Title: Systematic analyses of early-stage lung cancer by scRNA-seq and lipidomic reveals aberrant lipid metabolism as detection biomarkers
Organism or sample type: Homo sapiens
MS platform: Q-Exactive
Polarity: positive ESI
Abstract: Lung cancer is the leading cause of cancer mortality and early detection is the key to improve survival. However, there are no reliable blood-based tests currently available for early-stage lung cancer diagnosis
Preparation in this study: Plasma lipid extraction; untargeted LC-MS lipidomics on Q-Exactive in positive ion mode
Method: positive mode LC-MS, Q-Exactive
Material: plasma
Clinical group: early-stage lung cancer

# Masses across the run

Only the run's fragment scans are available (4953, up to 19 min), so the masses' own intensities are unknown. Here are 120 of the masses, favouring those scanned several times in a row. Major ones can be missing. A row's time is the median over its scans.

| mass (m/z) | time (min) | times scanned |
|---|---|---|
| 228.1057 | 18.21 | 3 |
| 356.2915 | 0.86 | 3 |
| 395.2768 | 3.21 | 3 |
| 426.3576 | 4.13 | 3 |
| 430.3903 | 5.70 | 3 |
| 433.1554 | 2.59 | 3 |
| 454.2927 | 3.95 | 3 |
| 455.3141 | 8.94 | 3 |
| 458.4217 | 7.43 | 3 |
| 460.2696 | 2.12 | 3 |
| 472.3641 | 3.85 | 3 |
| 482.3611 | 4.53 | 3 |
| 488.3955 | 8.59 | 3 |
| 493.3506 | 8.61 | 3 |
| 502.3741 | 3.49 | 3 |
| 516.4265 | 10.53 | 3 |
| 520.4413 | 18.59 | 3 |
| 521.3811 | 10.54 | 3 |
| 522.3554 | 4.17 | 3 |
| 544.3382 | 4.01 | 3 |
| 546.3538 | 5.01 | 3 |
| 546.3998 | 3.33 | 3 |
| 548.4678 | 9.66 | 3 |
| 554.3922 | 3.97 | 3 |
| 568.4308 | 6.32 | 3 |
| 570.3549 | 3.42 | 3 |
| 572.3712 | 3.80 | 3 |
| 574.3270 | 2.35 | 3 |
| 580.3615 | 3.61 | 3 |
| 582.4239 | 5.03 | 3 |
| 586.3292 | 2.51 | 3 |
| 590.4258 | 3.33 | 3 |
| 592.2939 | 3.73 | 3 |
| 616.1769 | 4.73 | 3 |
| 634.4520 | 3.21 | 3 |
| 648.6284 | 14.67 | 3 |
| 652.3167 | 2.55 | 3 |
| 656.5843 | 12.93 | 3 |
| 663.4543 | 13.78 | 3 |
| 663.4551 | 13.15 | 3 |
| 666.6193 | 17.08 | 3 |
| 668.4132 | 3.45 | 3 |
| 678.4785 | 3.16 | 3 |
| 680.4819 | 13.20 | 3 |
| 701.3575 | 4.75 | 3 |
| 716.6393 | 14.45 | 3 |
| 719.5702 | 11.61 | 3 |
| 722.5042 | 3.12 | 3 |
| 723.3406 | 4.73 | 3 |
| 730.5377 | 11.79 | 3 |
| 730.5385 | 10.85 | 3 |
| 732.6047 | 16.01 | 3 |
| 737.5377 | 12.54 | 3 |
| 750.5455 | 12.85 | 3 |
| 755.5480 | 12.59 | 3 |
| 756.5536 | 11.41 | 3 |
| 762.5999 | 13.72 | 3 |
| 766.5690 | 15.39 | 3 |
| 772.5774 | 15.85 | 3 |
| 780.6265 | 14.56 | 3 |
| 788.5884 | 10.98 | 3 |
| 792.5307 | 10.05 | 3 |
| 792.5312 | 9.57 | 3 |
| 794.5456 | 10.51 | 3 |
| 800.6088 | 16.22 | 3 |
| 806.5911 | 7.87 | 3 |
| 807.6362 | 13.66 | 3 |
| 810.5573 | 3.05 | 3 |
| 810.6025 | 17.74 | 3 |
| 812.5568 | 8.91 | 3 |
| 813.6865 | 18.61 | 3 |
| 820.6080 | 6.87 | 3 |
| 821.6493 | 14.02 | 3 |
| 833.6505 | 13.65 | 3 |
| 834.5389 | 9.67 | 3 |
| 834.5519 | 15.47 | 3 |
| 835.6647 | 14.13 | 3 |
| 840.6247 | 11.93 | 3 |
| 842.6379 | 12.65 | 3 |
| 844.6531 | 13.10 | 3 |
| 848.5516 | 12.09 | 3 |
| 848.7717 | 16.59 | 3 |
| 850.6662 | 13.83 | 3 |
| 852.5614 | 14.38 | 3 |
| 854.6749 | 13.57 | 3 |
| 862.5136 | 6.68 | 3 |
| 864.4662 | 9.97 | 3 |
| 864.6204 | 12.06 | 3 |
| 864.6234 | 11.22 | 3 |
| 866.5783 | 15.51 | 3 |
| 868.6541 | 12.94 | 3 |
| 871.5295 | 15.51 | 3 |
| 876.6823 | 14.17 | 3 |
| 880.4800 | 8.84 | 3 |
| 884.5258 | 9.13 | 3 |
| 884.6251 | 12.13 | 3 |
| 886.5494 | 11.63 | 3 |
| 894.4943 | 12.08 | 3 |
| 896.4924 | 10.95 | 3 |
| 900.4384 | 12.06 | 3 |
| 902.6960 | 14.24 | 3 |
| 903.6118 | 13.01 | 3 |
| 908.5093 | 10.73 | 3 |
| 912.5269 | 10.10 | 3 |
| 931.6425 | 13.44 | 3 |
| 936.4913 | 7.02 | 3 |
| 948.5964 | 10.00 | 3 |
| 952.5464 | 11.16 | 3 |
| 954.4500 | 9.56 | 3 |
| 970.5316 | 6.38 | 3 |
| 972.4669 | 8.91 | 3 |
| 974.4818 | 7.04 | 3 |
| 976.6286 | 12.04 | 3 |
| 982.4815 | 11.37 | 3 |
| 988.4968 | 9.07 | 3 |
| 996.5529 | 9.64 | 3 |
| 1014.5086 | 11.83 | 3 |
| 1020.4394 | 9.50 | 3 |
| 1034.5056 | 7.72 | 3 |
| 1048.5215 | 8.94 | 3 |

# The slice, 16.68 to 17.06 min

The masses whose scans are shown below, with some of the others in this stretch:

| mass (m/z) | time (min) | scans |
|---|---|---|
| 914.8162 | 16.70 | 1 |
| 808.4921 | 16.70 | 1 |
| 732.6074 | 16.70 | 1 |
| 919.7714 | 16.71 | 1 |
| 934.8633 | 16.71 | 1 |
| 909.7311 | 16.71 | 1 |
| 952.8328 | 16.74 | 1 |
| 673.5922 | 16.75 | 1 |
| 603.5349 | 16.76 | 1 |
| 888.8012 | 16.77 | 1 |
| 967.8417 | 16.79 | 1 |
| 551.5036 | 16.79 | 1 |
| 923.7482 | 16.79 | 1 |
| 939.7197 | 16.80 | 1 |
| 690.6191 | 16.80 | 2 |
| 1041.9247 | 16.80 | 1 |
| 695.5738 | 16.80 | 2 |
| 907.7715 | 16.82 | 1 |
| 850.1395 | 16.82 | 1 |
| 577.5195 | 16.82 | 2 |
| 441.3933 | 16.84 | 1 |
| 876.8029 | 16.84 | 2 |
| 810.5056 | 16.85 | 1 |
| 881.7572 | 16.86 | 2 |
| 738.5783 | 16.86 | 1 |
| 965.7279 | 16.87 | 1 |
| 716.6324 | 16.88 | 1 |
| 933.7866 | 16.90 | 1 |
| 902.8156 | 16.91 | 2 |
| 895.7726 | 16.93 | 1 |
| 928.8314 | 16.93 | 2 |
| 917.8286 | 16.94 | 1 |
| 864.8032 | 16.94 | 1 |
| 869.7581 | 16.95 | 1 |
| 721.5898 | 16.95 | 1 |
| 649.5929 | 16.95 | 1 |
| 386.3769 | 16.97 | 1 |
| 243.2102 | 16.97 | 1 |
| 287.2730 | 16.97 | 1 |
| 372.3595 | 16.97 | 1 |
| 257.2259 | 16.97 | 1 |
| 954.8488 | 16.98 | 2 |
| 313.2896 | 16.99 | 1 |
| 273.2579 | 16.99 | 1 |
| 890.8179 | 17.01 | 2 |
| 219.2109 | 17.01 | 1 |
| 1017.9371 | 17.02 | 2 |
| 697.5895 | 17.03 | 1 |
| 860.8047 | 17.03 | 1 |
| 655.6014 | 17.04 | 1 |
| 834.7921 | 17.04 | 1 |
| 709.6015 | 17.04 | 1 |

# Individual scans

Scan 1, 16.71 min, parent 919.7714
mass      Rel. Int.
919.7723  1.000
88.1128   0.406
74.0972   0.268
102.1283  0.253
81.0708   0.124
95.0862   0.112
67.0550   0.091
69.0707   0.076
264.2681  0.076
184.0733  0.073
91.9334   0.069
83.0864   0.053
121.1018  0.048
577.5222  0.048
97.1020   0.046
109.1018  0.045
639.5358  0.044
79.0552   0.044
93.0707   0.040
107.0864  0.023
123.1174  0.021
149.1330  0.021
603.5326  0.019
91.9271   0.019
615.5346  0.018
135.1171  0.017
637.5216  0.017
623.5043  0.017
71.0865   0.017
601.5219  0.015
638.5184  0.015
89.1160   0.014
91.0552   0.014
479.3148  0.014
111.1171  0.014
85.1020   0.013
Ion formula C58H104NaO6+; adduct and structure open. Another ion of the same compound would help confirm this.

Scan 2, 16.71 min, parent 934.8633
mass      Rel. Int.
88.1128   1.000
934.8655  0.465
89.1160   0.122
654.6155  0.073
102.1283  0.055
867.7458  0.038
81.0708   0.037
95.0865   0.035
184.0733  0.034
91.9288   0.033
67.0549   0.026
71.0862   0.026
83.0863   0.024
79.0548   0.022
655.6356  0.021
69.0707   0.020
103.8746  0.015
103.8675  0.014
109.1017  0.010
Fragments with one fitting formula: 102.1283 C6H16N+, 88.1128 C5H14N+. Formula: undetermined. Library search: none.

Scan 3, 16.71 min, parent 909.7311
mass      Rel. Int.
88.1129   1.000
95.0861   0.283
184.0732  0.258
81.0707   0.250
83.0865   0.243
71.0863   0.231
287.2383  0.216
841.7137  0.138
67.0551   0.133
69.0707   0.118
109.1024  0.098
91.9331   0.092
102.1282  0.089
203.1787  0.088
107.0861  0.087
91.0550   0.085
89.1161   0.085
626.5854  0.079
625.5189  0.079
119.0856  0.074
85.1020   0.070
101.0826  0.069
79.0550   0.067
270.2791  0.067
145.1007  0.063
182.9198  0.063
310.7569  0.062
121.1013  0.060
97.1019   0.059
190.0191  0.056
Ion formula C56H102KO6+; adduct and structure open. (p = 0.95). Class: Glycerolipids. Another ion of the same compound would help confirm this.
Peaks:
67.0551 C5H7+
69.0707 C5H9+
71.0863 C5H11+
79.0550 C6H7+
81.0707 C6H9+
83.0865 C6H11+
85.1020 C6H13+
91.0550 C7H7+
95.0861 C7H11+
97.1019 C7H13+
107.0861 C8H11+
109.1024 C8H13+
119.0856 C9H11+
121.1013 C9H13+
287.2383 C20H31O+
841.7137 C52H98KO5+ (loss of C4H4O)

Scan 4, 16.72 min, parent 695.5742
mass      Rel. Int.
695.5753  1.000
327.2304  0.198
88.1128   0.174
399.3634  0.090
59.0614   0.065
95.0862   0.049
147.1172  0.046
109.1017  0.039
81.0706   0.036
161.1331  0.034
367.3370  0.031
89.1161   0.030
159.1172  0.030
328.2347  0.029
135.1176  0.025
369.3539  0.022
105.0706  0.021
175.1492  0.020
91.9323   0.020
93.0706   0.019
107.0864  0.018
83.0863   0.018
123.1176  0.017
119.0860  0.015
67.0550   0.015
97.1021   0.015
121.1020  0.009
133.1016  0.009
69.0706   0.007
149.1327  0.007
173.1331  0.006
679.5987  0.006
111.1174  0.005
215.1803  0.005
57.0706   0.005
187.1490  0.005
Tentatively the lipid CE 20:4 (C47H76O2, [M+Na]+). (p = 0.62).
Peaks:
67.0550 C5H7+
81.0706 C6H9+
83.0863 C6H11+
93.0706 C7H9+
95.0862 C7H11+
97.1021 C7H13+
105.0706 C8H9+
107.0864 C8H11+
109.1017 C8H13+
119.0860 C9H11+
121.1020 C9H13+
123.1176 C9H15+
133.1016 C10H13+
135.1176 C10H15+
147.1172 C11H15+
159.1172 C12H15+
161.1331 C12H17+
175.1492 C13H19+
327.2304 C20H32NaO2+
695.5753 C47H76NaO2+ (precursor)

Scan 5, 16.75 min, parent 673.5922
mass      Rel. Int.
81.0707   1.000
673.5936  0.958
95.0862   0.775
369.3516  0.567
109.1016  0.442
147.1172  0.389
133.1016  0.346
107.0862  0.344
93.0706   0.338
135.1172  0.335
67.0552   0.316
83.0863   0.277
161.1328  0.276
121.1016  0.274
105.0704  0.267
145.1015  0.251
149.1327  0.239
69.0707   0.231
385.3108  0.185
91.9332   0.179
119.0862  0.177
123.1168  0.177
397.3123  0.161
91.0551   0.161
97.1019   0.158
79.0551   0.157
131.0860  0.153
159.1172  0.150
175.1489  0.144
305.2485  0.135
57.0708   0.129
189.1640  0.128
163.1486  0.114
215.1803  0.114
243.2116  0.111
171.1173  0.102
Elutes with scan 4, and together they fit one molecule, C47H76O2, as [M+Na]+ there and [M+H]+ here. Likely the lipid CE 20:4 (C47H76O2, [M+H]+). (p = 0.84).
Peaks:
57.0708 C4H9+
67.0552 C5H7+
69.0707 C5H9+
79.0551 C6H7+
81.0707 C6H9+
83.0863 C6H11+
91.0551 C7H7+
93.0706 C7H9+
95.0862 C7H11+
97.1019 C7H13+
105.0704 C8H9+
107.0862 C8H11+
109.1016 C8H13+
119.0862 C9H11+
121.1016 C9H13+
123.1168 C9H15+
131.0860 C10H11+
133.1016 C10H13+
135.1172 C10H15+
145.1015 C11H13+
147.1172 C11H15+
149.1327 C11H17+
159.1172 C12H15+
161.1328 C12H17+
163.1486 C12H19+
171.1173 C13H15+
175.1489 C13H19+
189.1640 C14H21+
215.1803 C16H23+
243.2116 C18H27+
305.2485 C20H33O2+
369.3516 C27H45+
385.3108 C26H41O2+
397.3123 C27H41O2+
673.5936 C47H77O2+ (precursor)

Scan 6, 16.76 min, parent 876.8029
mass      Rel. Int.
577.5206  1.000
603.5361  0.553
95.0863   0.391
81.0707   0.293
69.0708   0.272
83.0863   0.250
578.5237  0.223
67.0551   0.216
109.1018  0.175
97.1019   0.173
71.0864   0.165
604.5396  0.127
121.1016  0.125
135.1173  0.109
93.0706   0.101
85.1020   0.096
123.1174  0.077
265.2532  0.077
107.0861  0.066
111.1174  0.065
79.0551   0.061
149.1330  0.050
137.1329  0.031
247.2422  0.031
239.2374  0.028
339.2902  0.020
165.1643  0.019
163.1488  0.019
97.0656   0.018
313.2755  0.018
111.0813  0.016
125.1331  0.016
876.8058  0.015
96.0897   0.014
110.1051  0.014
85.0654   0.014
[M+NH4]+ of TG 52:2, C55H102O6 (rule-based lipid annotation).
Peaks:
67.0551 C5H7+
69.0708 C5H9+
71.0864 C5H11+
79.0551 C6H7+
81.0707 C6H9+
83.0863 C6H11+
85.1020 C6H13+
93.0706 C7H9+
95.0863 C7H11+
97.1019 C7H13+
107.0861 C8H11+
109.1018 C8H13+
111.1174 C8H15+
121.1016 C9H13+
123.1174 C9H15+
135.1173 C10H15+
149.1330 C11H17+
265.2532 C18H33O+
577.5206 C37H69O4+
603.5361 C39H71O4+
876.8058 C55H106NO6+ (precursor)

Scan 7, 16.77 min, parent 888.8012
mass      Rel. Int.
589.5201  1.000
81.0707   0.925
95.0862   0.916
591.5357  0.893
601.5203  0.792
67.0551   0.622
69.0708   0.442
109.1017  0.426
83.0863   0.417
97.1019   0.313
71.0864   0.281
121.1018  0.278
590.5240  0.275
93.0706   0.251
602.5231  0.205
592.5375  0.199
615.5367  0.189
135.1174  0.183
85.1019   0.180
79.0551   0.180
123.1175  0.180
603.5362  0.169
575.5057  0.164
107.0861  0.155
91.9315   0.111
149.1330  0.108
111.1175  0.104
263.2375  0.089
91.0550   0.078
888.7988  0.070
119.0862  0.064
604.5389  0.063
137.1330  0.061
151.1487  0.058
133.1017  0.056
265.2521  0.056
[M+NH4]+ of TG 53:3, C56H102O6 (rule-based lipid annotation). Only the total of carbons and double bonds is known.
Peaks:
67.0551 C5H7+
69.0708 C5H9+
71.0864 C5H11+
79.0551 C6H7+
81.0707 C6H9+
83.0863 C6H11+
85.1019 C6H13+
91.0550 C7H7+
93.0706 C7H9+
95.0862 C7H11+
97.1019 C7H13+
107.0861 C8H11+
109.1017 C8H13+
111.1175 C8H15+
119.0862 C9H11+
121.1018 C9H13+
123.1175 C9H15+
133.1017 C10H13+
135.1174 C10H15+
137.1330 C10H17+
149.1330 C11H17+
151.1487 C11H19+
263.2375 C18H31O+
575.5057 C37H67O4+
589.5201 C38H69O4+
591.5357 C38H71O4+
601.5203 C39H69O4+
603.5362 C39H71O4+
615.5367 C40H71O4+
888.7988 C56H106NO6+ (precursor)

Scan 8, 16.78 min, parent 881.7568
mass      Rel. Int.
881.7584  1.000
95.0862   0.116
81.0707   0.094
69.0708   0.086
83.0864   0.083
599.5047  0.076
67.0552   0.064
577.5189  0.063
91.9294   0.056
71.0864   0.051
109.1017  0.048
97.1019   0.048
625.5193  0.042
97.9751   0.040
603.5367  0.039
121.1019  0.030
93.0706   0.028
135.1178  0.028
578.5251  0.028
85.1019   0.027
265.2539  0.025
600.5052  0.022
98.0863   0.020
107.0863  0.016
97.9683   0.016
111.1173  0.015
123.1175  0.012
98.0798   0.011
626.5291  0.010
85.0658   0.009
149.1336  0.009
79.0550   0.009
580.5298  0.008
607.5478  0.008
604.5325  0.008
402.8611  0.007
Elutes with scan 6, and the two masses fit one molecule, C55H102O6, as [M+NH4]+ there and [M+Na]+ here. So this ion is probably C55H102NaO6+.
Peaks:
67.0552 C5H7+
69.0708 C5H9+
71.0864 C5H11+
79.0550 C6H7+
81.0707 C6H9+
83.0864 C6H11+
85.0658 C5H9O+
85.1019 C6H13+
93.0706 C7H9+
95.0862 C7H11+
97.1019 C7H13+
107.0863 C8H11+
109.1017 C8H13+
111.1173 C8H15+
121.1019 C9H13+
123.1175 C9H15+
135.1178 C10H15+
149.1336 C11H17+
265.2539 C18H33O+
607.5478 C40H72NaO2+
625.5193 C39H70NaO4+
881.7584 C55H102NaO6+ (precursor)

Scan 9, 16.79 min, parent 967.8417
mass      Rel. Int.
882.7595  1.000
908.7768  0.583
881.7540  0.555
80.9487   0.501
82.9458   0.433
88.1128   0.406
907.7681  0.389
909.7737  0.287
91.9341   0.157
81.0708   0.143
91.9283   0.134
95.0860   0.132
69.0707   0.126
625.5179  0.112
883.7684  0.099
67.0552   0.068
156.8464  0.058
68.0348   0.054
Tentative composition C61H111N2O6+. Another ion of the same compound would help confirm this. (p = 0.77).
Peaks:
67.0552 C5H7+
69.0707 C5H9+
81.0708 C6H9+
88.1128 C5H14N+
95.0860 C7H11+
625.5179 C36H69N2O6+
881.7540 C56H99NO6+•
882.7595 C56H100NO6+ (loss of C5H11N)
883.7684 C59H99N2O3+
907.7681 C58H101NO6+•
908.7768 C58H102NO6+ (loss of C3H9N)
909.7737 C57H101N2O6+ (loss of C4H10)

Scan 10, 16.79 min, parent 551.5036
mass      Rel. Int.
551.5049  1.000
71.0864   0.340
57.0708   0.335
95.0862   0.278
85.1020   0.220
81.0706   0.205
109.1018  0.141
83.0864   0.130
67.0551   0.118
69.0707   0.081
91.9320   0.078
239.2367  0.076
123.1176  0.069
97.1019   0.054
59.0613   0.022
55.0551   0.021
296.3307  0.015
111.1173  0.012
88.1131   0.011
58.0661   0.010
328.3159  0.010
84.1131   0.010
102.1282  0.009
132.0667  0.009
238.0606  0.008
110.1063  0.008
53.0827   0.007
Tentative composition C35H67O4+.
Peaks:
55.0551 C4H7+
57.0708 C4H9+
67.0551 C5H7+
69.0707 C5H9+
71.0864 C5H11+
81.0706 C6H9+
83.0864 C6H11+
85.1020 C6H13+
95.0862 C7H11+
97.1019 C7H13+
109.1018 C8H13+
123.1176 C9H15+
239.2367 C16H31O+
551.5049 C35H67O4+ (precursor)

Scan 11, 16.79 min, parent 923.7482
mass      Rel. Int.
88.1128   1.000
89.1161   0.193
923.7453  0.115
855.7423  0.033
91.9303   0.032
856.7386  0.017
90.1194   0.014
Ion formula C57H104KO6+; adduct and structure open. Another ion of the same compound would help confirm this. Some main peaks are unassigned, so the spectrum may be mixed.

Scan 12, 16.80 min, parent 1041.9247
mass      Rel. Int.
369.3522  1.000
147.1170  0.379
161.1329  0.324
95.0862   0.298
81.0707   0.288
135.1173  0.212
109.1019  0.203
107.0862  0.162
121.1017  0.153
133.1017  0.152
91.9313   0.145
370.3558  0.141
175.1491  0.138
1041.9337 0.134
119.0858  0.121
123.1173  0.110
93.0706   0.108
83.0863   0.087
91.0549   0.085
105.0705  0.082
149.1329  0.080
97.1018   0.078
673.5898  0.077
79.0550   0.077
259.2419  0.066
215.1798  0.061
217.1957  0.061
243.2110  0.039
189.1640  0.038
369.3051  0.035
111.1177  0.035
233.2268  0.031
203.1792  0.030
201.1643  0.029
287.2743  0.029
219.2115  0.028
Fragments with one fitting formula: 161.1329 C12H17+, 149.1329 C11H17+, 135.1173 C10H15+, 133.1017 C10H13+, 123.1173 C9H15+, 121.1017 C9H13+, 119.0858 C9H11+, 109.1019 C8H13+, 107.0862 C8H11+, 105.0705 C8H9+, 97.1018 C7H13+, 95.0862 C7H11+, 93.0706 C7H9+, 91.0549 C7H7+, 83.0863 C6H11+, 81.0707 C6H9+, 79.0550 C6H7+. Formula: undetermined. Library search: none.

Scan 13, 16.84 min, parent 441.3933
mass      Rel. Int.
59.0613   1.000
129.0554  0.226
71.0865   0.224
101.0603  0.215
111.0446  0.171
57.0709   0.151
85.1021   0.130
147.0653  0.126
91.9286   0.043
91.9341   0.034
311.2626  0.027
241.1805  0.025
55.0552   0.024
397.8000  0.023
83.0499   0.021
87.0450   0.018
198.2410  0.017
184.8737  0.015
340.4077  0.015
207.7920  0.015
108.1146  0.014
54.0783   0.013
Likely formula C27H52O4 ([M+H]+, ion C27H53O4+). (p = 0.89). Class: Fatty Acyls.
Peaks:
57.0709 C4H9+
71.0865 C5H11+
85.1021 C6H13+
101.0603 C5H9O2+
111.0446 C6H7O2+
129.0554 C6H9O3+
147.0653 C6H11O4+
Possible structures for C27H52O4 [M+H]+ (probability):
0.14 CCCCCCCCCCCCCOC(=O)CCCCC(=O)OCCCCCCCC (in silico)
0.86 other

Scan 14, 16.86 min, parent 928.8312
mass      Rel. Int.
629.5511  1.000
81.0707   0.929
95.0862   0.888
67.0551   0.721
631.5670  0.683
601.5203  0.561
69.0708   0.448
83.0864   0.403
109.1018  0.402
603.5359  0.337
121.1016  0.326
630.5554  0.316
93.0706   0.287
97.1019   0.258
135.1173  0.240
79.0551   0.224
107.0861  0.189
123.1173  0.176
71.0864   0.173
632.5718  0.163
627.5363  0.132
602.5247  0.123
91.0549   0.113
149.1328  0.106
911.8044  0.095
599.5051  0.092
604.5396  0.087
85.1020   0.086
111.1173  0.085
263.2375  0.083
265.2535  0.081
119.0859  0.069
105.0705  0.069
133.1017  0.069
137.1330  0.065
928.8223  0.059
[M+NH4]+ of TG 56:4, C59H106O6 (rule-based lipid annotation).
Peaks:
67.0551 C5H7+
69.0708 C5H9+
71.0864 C5H11+
79.0551 C6H7+
81.0707 C6H9+
83.0864 C6H11+
85.1020 C6H13+
91.0549 C7H7+
93.0706 C7H9+
95.0862 C7H11+
97.1019 C7H13+
105.0705 C8H9+
107.0861 C8H11+
109.1018 C8H13+
111.1173 C8H15+
119.0859 C9H11+
121.1016 C9H13+
123.1173 C9H15+
133.1017 C10H13+
135.1173 C10H15+
137.1330 C10H17+
149.1328 C11H17+
263.2375 C18H31O+
265.2535 C18H33O+
599.5051 C39H67O4+
601.5203 C39H69O4+
603.5359 C39H71O4+
627.5363 C41H71O4+
629.5511 C41H73O4+
631.5670 C41H75O4+

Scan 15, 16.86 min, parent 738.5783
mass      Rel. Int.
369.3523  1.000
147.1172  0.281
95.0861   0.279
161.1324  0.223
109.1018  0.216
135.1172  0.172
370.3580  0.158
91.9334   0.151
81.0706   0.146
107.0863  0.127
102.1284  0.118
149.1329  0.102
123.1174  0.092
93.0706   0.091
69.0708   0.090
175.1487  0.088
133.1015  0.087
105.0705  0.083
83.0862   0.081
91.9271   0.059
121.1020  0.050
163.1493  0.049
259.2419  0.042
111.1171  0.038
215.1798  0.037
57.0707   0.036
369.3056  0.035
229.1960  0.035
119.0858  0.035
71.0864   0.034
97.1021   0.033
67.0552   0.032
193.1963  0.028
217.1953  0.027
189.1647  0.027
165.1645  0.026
Fragments with one fitting formula: 149.1329 C11H17+, 147.1172 C11H15+, 135.1172 C10H15+, 133.1015 C10H13+, 123.1174 C9H15+, 109.1018 C8H13+, 107.0863 C8H11+, 105.0705 C8H9+, 102.1284 C6H16N+, 95.0861 C7H11+, 93.0706 C7H9+, 83.0862 C6H11+, 81.0706 C6H9+, 69.0708 C5H9+. Formula: undetermined. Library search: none.

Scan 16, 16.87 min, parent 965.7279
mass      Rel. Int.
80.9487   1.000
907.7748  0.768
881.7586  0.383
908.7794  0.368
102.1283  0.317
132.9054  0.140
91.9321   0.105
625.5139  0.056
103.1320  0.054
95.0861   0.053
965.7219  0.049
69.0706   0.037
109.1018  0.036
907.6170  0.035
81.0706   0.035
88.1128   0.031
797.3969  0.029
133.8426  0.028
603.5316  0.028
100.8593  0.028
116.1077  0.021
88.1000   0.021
Fragments with one fitting formula: 102.1283 C6H16N+, 95.0861 C7H11+. Formula: undetermined. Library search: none.

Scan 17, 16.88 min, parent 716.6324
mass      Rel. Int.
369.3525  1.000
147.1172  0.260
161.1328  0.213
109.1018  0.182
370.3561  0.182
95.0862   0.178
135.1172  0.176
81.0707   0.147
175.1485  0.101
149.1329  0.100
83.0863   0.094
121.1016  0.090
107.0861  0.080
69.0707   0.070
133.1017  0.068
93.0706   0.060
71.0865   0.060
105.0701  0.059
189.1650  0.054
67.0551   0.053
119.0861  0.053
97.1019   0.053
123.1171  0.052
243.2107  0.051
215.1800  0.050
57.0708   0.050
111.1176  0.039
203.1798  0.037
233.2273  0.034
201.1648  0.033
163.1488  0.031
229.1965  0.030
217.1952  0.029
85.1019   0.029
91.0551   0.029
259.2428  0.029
Fragments are those of a cholesteryl ester. Mass fits CE 22:5, C49H78O2, as [M+NH4]+.
Peaks:
57.0708 C4H9+
67.0551 C5H7+
69.0707 C5H9+
71.0865 C5H11+
81.0707 C6H9+
83.0863 C6H11+
93.0706 C7H9+
95.0862 C7H11+
97.1019 C7H13+
105.0701 C8H9+
107.0861 C8H11+
109.1018 C8H13+
119.0861 C9H11+
121.1016 C9H13+
123.1171 C9H15+
133.1017 C10H13+
135.1172 C10H15+
147.1172 C11H15+
149.1329 C11H17+
161.1328 C12H17+
175.1485 C13H19+
189.1650 C14H21+
215.1800 C16H23+
243.2107 C18H27+
369.3525 C27H45+

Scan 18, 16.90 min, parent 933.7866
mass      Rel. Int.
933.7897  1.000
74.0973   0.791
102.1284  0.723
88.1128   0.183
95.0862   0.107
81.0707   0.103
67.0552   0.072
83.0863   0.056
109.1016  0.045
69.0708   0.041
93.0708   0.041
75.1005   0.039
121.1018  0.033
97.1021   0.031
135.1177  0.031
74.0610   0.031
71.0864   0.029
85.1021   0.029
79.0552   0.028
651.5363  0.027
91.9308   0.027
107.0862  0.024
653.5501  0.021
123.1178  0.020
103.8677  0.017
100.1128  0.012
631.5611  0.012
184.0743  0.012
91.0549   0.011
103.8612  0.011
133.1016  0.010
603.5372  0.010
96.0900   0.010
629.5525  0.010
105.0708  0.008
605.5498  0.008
Comes out with scan 14, and together they fit one molecule, C59H106O6, as [M+NH4]+ there and [M+Na]+ here. The ion is then C59H106NaO6+.

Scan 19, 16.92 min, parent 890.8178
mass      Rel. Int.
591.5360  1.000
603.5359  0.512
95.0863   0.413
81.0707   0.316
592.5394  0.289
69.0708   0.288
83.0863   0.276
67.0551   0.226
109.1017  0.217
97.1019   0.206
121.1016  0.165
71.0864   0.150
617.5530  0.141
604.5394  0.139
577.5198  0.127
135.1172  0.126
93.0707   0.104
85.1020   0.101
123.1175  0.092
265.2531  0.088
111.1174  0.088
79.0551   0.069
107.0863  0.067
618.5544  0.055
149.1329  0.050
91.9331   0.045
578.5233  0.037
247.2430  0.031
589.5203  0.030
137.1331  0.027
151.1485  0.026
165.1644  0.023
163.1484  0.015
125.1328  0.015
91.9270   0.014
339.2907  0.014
triacylglycerol; TG 53:2; C56H104O6; [M+NH4]+. Only the total of carbons and double bonds is known.
Peaks:
67.0551 C5H7+
69.0708 C5H9+
71.0864 C5H11+
79.0551 C6H7+
81.0707 C6H9+
83.0863 C6H11+
85.1020 C6H13+
93.0707 C7H9+
95.0863 C7H11+
97.1019 C7H13+
107.0863 C8H11+
109.1017 C8H13+
111.1174 C8H15+
121.1016 C9H13+
123.1175 C9H15+
135.1172 C10H15+
149.1329 C11H17+
265.2531 C18H33O+
577.5198 C37H69O4+
591.5360 C38H71O4+
603.5359 C39H71O4+
617.5530 C40H73O4+

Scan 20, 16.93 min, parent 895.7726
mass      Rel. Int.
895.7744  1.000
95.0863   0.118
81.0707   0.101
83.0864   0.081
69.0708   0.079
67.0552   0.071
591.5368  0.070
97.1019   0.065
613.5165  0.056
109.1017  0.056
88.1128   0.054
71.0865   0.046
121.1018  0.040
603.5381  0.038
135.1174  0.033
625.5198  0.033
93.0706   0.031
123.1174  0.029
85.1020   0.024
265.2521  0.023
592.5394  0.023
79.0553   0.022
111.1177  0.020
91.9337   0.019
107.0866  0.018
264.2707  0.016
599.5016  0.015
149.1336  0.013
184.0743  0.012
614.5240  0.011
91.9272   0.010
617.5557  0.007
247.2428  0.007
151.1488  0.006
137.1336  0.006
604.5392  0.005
Appears at about the same time as scan 19, and together they fit one molecule, C56H104O6, as [M+NH4]+ there and [M+Na]+ here. The ion is then C56H104NaO6+.
Peaks:
67.0552 C5H7+
69.0708 C5H9+
71.0865 C5H11+
79.0553 C6H7+
81.0707 C6H9+
83.0864 C6H11+
85.1020 C6H13+
93.0706 C7H9+
95.0863 C7H11+
97.1019 C7H13+
107.0866 C8H11+
109.1017 C8H13+
111.1177 C8H15+
121.1018 C9H13+
123.1174 C9H15+
135.1174 C10H15+
137.1336 C10H17+
149.1336 C11H17+
151.1488 C11H19+
265.2521 C16H34NaO+
599.5016 C37H68NaO4+
613.5165 C38H70NaO4+
625.5198 C39H70NaO4+
895.7744 C56H104NaO6+ (precursor)

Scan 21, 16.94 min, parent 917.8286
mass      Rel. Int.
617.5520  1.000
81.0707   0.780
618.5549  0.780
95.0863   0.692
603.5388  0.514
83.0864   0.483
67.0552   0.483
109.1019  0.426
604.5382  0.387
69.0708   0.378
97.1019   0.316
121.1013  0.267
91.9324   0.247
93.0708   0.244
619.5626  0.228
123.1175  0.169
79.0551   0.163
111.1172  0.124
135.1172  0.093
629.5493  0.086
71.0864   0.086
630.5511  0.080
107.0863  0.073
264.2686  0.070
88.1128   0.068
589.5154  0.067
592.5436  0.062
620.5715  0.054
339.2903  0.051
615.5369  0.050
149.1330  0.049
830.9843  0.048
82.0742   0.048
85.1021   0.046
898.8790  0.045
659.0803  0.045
Tentative composition C57H109N2O6+. Another ion of the same compound would help confirm this. (p = 0.89).
Peaks:
67.0552 C5H7+
69.0708 C5H9+
71.0864 C5H11+
79.0551 C6H7+
81.0707 C6H9+
83.0864 C6H11+
85.1021 C6H13+
88.1128 C5H14N+
93.0708 C7H9+
95.0863 C7H11+
97.1019 C7H13+
107.0863 C8H11+
109.1019 C8H13+
111.1172 C8H15+
121.1013 C9H13+
123.1175 C9H15+
135.1172 C10H15+
149.1330 C11H17+
264.2686 C18H34N+
339.2903 C21H39O3+
589.5154 C33H69N2O6+
619.5626 C35H75N2O6+
629.5493 C36H73N2O6+
630.5511 C40H72NO4+

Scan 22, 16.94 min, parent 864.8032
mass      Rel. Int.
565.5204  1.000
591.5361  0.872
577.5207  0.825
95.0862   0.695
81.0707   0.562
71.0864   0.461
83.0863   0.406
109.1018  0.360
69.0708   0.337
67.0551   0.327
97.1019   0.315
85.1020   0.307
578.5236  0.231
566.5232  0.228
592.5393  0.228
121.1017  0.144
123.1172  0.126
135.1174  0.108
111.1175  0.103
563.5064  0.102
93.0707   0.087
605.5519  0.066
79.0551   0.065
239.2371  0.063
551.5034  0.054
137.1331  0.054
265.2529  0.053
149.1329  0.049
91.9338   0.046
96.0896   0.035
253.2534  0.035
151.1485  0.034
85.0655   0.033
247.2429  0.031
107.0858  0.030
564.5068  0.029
Level 3: TG 51:1 | C54H102O6 | [M+NH4]+.
Peaks:
67.0551 C5H7+
69.0708 C5H9+
71.0864 C5H11+
79.0551 C6H7+
81.0707 C6H9+
83.0863 C6H11+
85.1020 C6H13+
93.0707 C7H9+
95.0862 C7H11+
97.1019 C7H13+
109.1018 C8H13+
111.1175 C8H15+
121.1017 C9H13+
123.1172 C9H15+
135.1174 C10H15+
137.1331 C10H17+
149.1329 C11H17+
239.2371 C16H31O+
265.2529 C18H33O+
551.5034 C35H67O4+
563.5064 C36H67O4+
565.5204 C36H69O4+
577.5207 C37H69O4+
591.5361 C38H71O4+
605.5519 C39H73O4+

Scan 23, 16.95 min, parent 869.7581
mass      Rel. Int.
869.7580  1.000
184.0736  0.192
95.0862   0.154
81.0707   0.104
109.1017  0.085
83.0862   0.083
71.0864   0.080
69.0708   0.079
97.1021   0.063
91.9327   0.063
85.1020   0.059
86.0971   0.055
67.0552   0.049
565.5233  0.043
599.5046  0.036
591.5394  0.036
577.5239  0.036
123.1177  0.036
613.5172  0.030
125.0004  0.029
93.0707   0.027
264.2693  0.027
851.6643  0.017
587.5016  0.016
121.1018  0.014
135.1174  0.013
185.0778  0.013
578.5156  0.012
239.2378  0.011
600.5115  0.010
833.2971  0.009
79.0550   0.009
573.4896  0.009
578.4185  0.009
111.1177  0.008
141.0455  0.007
Comes out with scan 22, and together they fit one molecule, C54H102O6, as [M+NH4]+ there and [M+Na]+ here. Going by this scan only: Fragments with one fitting formula: 135.1174 C10H15+, 123.1177 C9H15+, 121.1018 C9H13+, 109.1017 C8H13+, 97.1021 C7H13+, 95.0862 C7H11+, 93.0707 C7H9+, 86.0971 C5H12N+, 85.1020 C6H13+, 83.0862 C6H11+, 81.0707 C6H9+, 71.0864 C5H11+, 69.0708 C5H9+, 67.0552 C5H7+. Formula: undetermined. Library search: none.

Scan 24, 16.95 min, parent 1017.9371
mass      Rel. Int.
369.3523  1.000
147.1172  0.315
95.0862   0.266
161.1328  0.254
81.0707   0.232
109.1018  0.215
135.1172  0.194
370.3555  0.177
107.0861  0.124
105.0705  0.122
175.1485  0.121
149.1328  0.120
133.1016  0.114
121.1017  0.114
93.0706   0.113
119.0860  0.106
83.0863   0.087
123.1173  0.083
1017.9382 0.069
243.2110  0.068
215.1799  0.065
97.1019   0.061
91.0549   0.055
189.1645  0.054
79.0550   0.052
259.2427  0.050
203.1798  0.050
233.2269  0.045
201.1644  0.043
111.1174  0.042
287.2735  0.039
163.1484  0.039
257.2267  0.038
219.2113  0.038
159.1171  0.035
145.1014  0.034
Fragments with one fitting formula: 149.1328 C11H17+, 147.1172 C11H15+, 135.1172 C10H15+, 133.1016 C10H13+, 123.1173 C9H15+, 121.1017 C9H13+, 119.0860 C9H11+, 109.1018 C8H13+, 107.0861 C8H11+, 105.0705 C8H9+, 97.1019 C7H13+, 95.0862 C7H11+, 93.0706 C7H9+, 91.0549 C7H7+, 83.0863 C6H11+, 81.0707 C6H9+, 79.0550 C6H7+. Formula: undetermined. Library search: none.

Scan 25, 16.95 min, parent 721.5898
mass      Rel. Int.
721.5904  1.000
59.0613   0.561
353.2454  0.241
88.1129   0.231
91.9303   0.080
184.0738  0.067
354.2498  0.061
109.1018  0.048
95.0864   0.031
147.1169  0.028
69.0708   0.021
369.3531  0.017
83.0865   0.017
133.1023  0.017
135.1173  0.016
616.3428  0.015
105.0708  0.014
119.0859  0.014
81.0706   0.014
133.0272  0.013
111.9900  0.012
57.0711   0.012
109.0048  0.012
Elutes with scan 17, and the two masses fit one molecule, C49H78O2, as [M+NH4]+ there and [M+Na]+ here. The ion is then C49H78NaO2+.

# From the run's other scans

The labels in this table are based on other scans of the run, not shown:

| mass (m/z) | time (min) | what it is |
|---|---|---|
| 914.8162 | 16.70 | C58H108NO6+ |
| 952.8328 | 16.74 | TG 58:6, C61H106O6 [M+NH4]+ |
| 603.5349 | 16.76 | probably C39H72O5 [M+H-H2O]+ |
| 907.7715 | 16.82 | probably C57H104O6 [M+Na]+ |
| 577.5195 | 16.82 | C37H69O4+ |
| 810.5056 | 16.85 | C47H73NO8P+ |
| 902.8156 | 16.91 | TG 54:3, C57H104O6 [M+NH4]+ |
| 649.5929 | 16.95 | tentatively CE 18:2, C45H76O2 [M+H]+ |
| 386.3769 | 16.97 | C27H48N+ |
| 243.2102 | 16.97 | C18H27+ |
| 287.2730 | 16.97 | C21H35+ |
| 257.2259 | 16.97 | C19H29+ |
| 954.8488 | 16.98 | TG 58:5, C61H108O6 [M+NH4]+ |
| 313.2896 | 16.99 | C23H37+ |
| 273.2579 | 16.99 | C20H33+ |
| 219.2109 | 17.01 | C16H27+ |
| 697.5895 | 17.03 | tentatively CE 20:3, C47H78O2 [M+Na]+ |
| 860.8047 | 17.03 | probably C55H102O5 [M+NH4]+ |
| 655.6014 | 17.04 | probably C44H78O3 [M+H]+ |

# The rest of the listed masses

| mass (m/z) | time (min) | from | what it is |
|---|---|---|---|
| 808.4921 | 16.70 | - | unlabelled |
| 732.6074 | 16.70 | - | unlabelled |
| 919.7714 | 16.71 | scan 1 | probably C58H104NaO6+ |
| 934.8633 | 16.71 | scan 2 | unlabelled |
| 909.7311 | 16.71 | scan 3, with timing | probably [M+K]+ of the molecule that gives 888.8012 (TG 53:3) |
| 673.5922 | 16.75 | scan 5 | likely CE 20:4, C47H76O2 [M+H]+ |
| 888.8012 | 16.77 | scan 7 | TG 53:3, C56H102O6 [M+NH4]+ |
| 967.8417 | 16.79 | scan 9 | tentatively C61H111N2O6+ |
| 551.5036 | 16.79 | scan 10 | tentatively C35H67O4+ |
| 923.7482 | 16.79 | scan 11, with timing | probably [M+K]+ of the molecule that gives 907.7715 (C57H104O6) |
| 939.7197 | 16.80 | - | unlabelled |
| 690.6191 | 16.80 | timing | probably [M+NH4]+ of the molecule that gives 673.5922 (likely CE 20:4) |
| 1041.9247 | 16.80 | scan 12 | unlabelled |
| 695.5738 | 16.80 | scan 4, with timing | probably [M+Na]+ of the molecule that gives 673.5922 (likely CE 20:4) |
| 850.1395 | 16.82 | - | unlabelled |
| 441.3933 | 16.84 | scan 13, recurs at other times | probably C27H52O4 [M+H]+ (perhaps background, or a peak's tail) |
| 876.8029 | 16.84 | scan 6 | TG 52:2, C55H102O6 [M+NH4]+ |
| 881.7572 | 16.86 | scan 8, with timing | probably [M+Na]+ of the molecule that gives 876.8029 (TG 52:2) |
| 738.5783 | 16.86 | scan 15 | unlabelled |
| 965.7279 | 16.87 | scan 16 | unlabelled |
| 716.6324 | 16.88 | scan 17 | CE 22:5, C49H78O2 [M+NH4]+ |
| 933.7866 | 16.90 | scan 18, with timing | probably [M+Na]+ of the molecule that gives 928.8314 (TG 56:4) |
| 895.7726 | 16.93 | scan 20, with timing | probably [M+Na]+ of the molecule that gives 890.8179 (TG 53:2) |
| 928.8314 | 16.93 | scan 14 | TG 56:4, C59H106O6 [M+NH4]+ |
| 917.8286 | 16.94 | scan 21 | tentatively C57H109N2O6+ |
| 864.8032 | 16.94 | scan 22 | TG 51:1, C54H102O6 [M+NH4]+ |
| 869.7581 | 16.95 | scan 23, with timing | probably [M+Na]+ of the molecule that gives 864.8032 (TG 51:1) |
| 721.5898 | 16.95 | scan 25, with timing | probably [M+Na]+ of the molecule that gives 716.6324 (CE 22:5) |
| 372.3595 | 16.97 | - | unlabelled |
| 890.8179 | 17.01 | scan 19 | TG 53:2, C56H104O6 [M+NH4]+ |
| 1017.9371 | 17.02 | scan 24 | unlabelled |
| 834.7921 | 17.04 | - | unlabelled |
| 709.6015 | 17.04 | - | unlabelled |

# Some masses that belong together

- At 16.75 min, 3 masses probably come from one molecule, likely CE 20:4 (C47H76O2): 673.5922 [M+H]+, 695.5738 [M+Na]+ and 690.6191 [M+NH4]+.
- At 16.77 min, 2 masses probably come from one molecule, TG 53:3 (C56H102O6): 888.8012 [M+NH4]+ and 909.7311 [M+K]+.
- At 16.82 min, 2 masses probably come from one molecule, C57H104O6: 907.7715 [M+Na]+ and 923.7482 [M+K]+.
- At 16.84 min, 2 masses probably come from one molecule, TG 52:2 (C55H102O6): 876.8029 [M+NH4]+ and 881.7572 [M+Na]+.
- At 16.88 min, 2 masses probably come from one molecule, CE 22:5 (C49H78O2): 716.6324 [M+NH4]+ and 721.5898 [M+Na]+.
- At 16.93 min, 2 masses probably come from one molecule, TG 56:4 (C59H106O6): 928.8314 [M+NH4]+ and 933.7866 [M+Na]+.
- At 16.94 min, 2 masses probably come from one molecule, TG 51:1 (C54H102O6): 864.8032 [M+NH4]+ and 869.7581 [M+Na]+.
- At 17.01 min, 2 masses probably come from one molecule, TG 53:2 (C56H104O6): 890.8179 [M+NH4]+ and 895.7726 [M+Na]+.